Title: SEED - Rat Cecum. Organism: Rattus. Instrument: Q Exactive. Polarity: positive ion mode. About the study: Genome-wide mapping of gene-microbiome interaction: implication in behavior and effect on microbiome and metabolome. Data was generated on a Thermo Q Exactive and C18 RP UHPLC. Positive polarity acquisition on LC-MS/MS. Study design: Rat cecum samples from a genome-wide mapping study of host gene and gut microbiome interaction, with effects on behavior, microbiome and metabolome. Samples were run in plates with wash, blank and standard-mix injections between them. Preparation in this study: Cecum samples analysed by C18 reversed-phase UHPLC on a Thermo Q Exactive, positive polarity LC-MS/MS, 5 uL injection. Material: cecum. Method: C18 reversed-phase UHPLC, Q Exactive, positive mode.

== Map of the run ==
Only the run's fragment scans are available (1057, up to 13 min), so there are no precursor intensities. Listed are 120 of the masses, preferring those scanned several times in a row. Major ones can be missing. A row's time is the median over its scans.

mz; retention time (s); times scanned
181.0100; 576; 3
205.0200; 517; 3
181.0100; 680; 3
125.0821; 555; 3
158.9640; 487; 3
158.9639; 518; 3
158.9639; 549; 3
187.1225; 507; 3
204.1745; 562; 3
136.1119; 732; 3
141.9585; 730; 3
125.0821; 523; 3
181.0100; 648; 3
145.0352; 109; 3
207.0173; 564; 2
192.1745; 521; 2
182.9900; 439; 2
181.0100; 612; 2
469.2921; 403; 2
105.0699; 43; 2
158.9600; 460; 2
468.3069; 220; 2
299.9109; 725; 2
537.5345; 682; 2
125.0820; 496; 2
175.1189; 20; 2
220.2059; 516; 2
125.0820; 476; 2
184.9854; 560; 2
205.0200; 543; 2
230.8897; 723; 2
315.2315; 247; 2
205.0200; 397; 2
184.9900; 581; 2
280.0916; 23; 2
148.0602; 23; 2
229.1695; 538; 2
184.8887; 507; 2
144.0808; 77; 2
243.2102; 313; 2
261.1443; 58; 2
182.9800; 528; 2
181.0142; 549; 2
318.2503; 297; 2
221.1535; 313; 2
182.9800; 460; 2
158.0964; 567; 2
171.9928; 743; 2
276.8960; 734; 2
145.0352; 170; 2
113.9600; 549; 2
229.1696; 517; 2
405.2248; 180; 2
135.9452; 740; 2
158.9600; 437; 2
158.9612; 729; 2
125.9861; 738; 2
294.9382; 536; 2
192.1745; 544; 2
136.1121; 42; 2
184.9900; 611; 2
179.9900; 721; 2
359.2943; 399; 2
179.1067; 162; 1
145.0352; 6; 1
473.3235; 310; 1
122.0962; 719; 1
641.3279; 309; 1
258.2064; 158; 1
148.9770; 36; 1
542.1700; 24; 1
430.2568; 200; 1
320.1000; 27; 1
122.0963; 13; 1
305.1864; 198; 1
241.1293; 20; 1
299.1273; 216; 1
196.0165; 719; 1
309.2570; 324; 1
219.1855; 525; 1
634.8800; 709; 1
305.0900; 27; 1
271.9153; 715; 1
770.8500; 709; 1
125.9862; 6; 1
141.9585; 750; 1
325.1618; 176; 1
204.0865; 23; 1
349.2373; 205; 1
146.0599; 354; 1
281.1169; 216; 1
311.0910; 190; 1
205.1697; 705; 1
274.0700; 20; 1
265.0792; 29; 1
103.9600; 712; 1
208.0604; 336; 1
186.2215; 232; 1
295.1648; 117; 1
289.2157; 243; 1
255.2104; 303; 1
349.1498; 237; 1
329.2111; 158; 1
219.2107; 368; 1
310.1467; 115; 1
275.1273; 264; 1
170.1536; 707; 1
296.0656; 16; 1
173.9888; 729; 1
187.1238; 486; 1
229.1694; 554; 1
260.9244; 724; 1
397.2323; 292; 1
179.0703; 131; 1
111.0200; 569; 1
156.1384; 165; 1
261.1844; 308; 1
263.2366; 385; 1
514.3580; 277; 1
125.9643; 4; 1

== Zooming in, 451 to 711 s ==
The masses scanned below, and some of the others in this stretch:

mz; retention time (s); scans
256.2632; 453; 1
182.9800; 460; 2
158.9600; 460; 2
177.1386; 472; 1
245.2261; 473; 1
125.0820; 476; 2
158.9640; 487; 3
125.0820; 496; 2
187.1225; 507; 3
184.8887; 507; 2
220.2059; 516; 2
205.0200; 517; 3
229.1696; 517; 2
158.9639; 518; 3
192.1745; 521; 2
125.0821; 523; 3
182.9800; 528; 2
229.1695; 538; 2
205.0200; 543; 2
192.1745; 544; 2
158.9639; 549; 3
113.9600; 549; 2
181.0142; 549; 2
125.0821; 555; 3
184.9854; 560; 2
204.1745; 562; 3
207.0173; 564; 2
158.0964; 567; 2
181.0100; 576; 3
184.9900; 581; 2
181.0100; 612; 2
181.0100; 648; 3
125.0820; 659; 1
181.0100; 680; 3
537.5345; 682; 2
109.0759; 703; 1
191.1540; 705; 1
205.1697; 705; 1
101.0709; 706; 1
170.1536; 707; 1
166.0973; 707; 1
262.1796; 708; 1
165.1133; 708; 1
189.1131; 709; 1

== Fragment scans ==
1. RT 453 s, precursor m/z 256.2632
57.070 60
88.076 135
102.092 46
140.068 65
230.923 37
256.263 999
Likely formula C16H33NO ([M+H]+, ion C16H34NO+).
Assigned peaks: 57.070 C4H9+ | 88.076 C4H10NO+ | 102.092 C5H12NO+ | 256.263 C16H34NO+ (precursor)
Chance of each structure for C16H33NO [M+H]+: 4-Dodecylmorpholine, CCCCCCCCCCCCN1CCOCC1 0.40 | Palmitamide, CCCCCCCCCCCCCCCC(N)=O 0.13 | other 0.47

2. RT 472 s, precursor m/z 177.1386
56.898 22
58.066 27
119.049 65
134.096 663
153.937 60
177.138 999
Likely formula C11H16N2 ([M+H]+, ion C11H17N2+).
Assigned peaks: 58.066 C3H8N+ | 134.096 C9H12N+ (loss of C2H5N) | 177.138 C11H17N2+ (precursor)
Chance of each structure for C11H16N2 [M+H]+: 1-(3-Methylphenyl)piperazine, Cc1cccc(N2CCNCC2)c1 0.20 | 1-(4-methylphenyl)piperazine, Cc1ccc(N2CCNCC2)cc1 0.05 | Ortho-Methylphenylpiperazine, Cc1ccccc1N1CCNCC1 0.03 | 1-methyl-3-phenylpiperazine, CN1CCNC(c2ccccc2)C1 0.03 | other 0.69

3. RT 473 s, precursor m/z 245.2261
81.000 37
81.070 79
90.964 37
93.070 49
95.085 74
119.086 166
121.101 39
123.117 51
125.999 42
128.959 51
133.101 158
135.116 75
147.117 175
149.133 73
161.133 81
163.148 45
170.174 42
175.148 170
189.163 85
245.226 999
The ion is C18H29+.
Assigned peaks: 81.070 C6H9+ | 93.070 C7H9+ | 95.085 C7H11+ | 119.086 C9H11+ | 121.101 C9H13+ | 123.117 C9H15+ | 133.101 C10H13+ | 135.116 C10H15+ | 147.117 C11H15+ (loss of C7H14) | 149.133 C11H17+ (loss of C7H12) | 161.133 C12H17+ (loss of C6H12) | 163.148 C12H19+ (loss of C6H10) | 175.148 C13H19+ (loss of C5H10) | 189.163 C14H21+ (loss of C4H8) | 245.226 C18H29+ (precursor)

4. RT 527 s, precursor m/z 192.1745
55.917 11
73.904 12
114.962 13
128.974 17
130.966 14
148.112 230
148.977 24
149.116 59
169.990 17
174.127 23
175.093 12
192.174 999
The ion is C13H22N+.
Assigned peaks: 148.112 C10H14N+ (loss of C3H8) | 192.174 C13H22N+ (precursor)

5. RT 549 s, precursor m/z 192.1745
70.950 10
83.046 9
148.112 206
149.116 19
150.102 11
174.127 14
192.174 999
The ion is C13H22N+.
Assigned peaks: 148.112 C10H14N+ (loss of C3H8) | 192.174 C13H22N+ (precursor)

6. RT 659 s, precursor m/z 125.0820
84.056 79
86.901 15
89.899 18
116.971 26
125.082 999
The ion is C5H9N4+.
Assigned peaks: 84.056 C3H6N3+ (loss of C2H3N) | 125.082 C5H9N4+ (precursor)

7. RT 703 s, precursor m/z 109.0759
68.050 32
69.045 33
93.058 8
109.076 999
The ion is C6H9N2+.
Assigned peaks: 68.050 C4H6N+ (loss of C2H3N) | 69.045 C3H5N2+ (loss of C3H4) | 93.058 C6H7N+• | 109.076 C6H9N2+ (precursor)

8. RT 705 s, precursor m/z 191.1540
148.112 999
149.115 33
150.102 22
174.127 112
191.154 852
Likely formula C12H18N2 ([M+H]+, ion C12H19N2+).
Assigned peaks: 148.112 C10H14N+ (loss of C2H5N) | 174.127 C12H16N+ (loss of NH3) | 191.154 C12H19N2+ (precursor)

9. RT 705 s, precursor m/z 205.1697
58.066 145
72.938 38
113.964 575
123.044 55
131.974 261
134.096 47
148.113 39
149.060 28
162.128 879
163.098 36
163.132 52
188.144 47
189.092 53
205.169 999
Likely formula C13H20N2 ([M+H]+, ion C13H21N2+).
Assigned peaks: 58.066 C3H8N+ | 134.096 C9H12N+ (loss of C4H9N) | 148.113 C10H14N+ (loss of C3H7N) | 162.128 C11H16N+ (loss of C2H5N) | 188.144 C13H18N+ (loss of NH3) | 205.169 C13H21N2+ (precursor)
Chance of each structure for C13H20N2 [M+H]+: 1-(3,5-dimethylphenyl)-1,4-diazepane, Cc1cc(C)cc(N2CCCNCC2)c1 0.09 | 1-(2,6-dimethylphenyl)-1,4-diazepane, Cc1cccc(C)c1N1CCCNCC1 0.05 | 1-(3,4-dimethylphenyl)-1,4-diazepane, Cc1ccc(N2CCCNCC2)cc1C 0.05 | other 0.81

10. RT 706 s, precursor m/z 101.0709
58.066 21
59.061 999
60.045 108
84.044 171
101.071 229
Likely formula C4H8N2O ([M+H]+, ion C4H9N2O+).
Assigned peaks: 59.061 C2H7N2+ (loss of C2H2O) | 60.045 C2H6NO+ (loss of C2H3N) | 84.044 C4H6NO+ (loss of NH3) | 101.071 C4H9N2O+ (precursor)
Chance of each structure for C4H8N2O [M+H]+: N-(1-aminoethylidene)acetamide, CC(=O)N=C(C)N 0.20 | N-(methyliminomethyl)acetamide, CN=CNC(C)=O 0.05 | other 0.75

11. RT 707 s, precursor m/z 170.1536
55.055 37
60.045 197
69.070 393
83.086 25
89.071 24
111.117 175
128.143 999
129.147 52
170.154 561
The ion is C10H20NO+.
Assigned peaks: 60.045 C2H6NO+ | 69.070 C5H9+ | 111.117 C8H15+ (loss of C2H5NO) | 128.143 C8H18N+ (loss of C2H2O) | 170.154 C10H20NO+ (precursor)

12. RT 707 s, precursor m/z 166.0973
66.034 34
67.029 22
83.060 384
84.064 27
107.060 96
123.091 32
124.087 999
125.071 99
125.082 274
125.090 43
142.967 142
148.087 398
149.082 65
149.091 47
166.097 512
Likely formula C8H11N3O ([M+H]+, ion C8H12N3O+).
Assigned peaks: 83.060 C4H7N2+ (loss of C4H5NO) | 107.060 C6H7N2+ (loss of C2H5NO) | 124.087 C6H10N3+ (loss of C2H2O) | 125.071 C6H9N2O+ (loss of C2H3N) | 148.087 C8H10N3+ (loss of H2O) | 166.097 C8H12N3O+ (precursor)
Chance of each structure for C8H11N3O [M+H]+: N-(2,5-dimethylpyrimidin-4-yl)acetamide, CC(=O)Nc1nc(C)ncc1C (in silico) 0.09 | CC(=O)Nc1cnc(C)nc1C (in silico) 0.04 | CC(=O)Nc1nc(C)cnc1C (in silico) 0.04 | other 0.83

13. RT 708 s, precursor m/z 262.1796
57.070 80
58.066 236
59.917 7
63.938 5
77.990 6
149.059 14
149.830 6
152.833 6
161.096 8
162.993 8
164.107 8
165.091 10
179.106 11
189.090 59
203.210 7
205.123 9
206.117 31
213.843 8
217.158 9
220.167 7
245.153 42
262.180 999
The ion is C16H24NO2+.
Assigned peaks: 57.070 C4H9+ | 58.066 C3H8N+ | 149.059 C9H9O2+ | 165.091 C10H13O2+ (loss of C6H11N) | 179.106 C11H15O2+ (loss of C5H9N) | 189.090 C12H13O2+ (loss of C4H11N) | 206.117 C12H16NO2+ (loss of C4H8) | 245.153 C16H21O2+ (loss of NH3) | 262.180 C16H24NO2+ (precursor)

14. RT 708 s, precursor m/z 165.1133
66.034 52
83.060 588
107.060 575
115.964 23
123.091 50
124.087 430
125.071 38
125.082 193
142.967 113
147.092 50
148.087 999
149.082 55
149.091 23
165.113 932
The ion is C8H13N4+.
Assigned peaks: 66.034 C4H4N+ (loss of C4H9N3) | 83.060 C4H7N2+ (loss of C4H6N2) | 107.060 C6H7N2+ (loss of C2H6N2) | 123.091 C7H11N2+ (loss of CH2N2) | 124.087 C6H10N3+ (loss of C2H3N) | 125.082 C5H9N4+ (loss of C3H4) | 148.087 C8H10N3+ (loss of NH3) | 149.082 C7H9N4+ (loss of CH4) | 165.113 C8H13N4+ (precursor)

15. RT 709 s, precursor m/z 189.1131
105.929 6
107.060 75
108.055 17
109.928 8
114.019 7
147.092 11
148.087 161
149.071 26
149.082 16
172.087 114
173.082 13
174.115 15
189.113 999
The ion is C10H13N4+.
Assigned peaks: 107.060 C6H7N2+ (loss of C4H6N2) | 108.055 C5H6N3+ (loss of C5H7N) | 147.092 C9H11N2+ (loss of CH2N2) | 148.087 C8H10N3+ (loss of C2H3N) | 149.082 C7H9N4+ (loss of C3H4) | 172.087 C10H10N3+ (loss of NH3) | 173.082 C9H9N4+ (loss of CH4) | 189.113 C10H13N4+ (precursor)

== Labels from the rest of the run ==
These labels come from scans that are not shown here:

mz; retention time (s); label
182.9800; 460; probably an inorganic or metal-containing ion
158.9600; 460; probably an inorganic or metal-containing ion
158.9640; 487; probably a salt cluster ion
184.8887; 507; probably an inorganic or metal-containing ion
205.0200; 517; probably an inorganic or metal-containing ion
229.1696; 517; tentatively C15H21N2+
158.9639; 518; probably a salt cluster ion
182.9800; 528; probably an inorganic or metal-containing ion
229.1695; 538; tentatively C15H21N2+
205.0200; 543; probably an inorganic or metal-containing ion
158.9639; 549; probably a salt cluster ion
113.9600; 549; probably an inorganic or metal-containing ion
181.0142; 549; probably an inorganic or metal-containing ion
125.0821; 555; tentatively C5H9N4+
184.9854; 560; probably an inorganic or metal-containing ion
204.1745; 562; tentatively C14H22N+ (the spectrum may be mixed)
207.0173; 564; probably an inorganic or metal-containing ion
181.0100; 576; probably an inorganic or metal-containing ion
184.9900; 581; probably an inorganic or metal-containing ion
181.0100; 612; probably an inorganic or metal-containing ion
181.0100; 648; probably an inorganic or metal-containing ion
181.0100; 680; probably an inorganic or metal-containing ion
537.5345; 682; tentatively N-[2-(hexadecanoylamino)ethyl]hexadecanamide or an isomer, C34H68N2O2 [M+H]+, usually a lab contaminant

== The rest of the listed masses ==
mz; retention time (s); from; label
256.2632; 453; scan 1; probably C16H33NO [M+H]+
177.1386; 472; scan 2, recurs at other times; probably C11H16N2 [M+H]+ (perhaps background, or a peak's tail)
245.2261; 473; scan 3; C18H29+
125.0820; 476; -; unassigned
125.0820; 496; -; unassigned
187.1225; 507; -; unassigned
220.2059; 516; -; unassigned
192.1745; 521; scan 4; C13H22N+
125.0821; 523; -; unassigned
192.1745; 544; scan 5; C13H22N+
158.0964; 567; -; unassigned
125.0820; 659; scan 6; C5H9N4+
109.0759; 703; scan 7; C6H9N2+
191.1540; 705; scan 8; probably C12H18N2 [M+H]+
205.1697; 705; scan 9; probably C13H20N2 [M+H]+
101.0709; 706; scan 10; probably C4H8N2O [M+H]+
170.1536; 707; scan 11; C10H20NO+
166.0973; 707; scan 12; probably C8H11N3O [M+H]+
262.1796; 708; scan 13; C16H24NO2+
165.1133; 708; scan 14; C8H13N4+
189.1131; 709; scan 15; C10H13N4+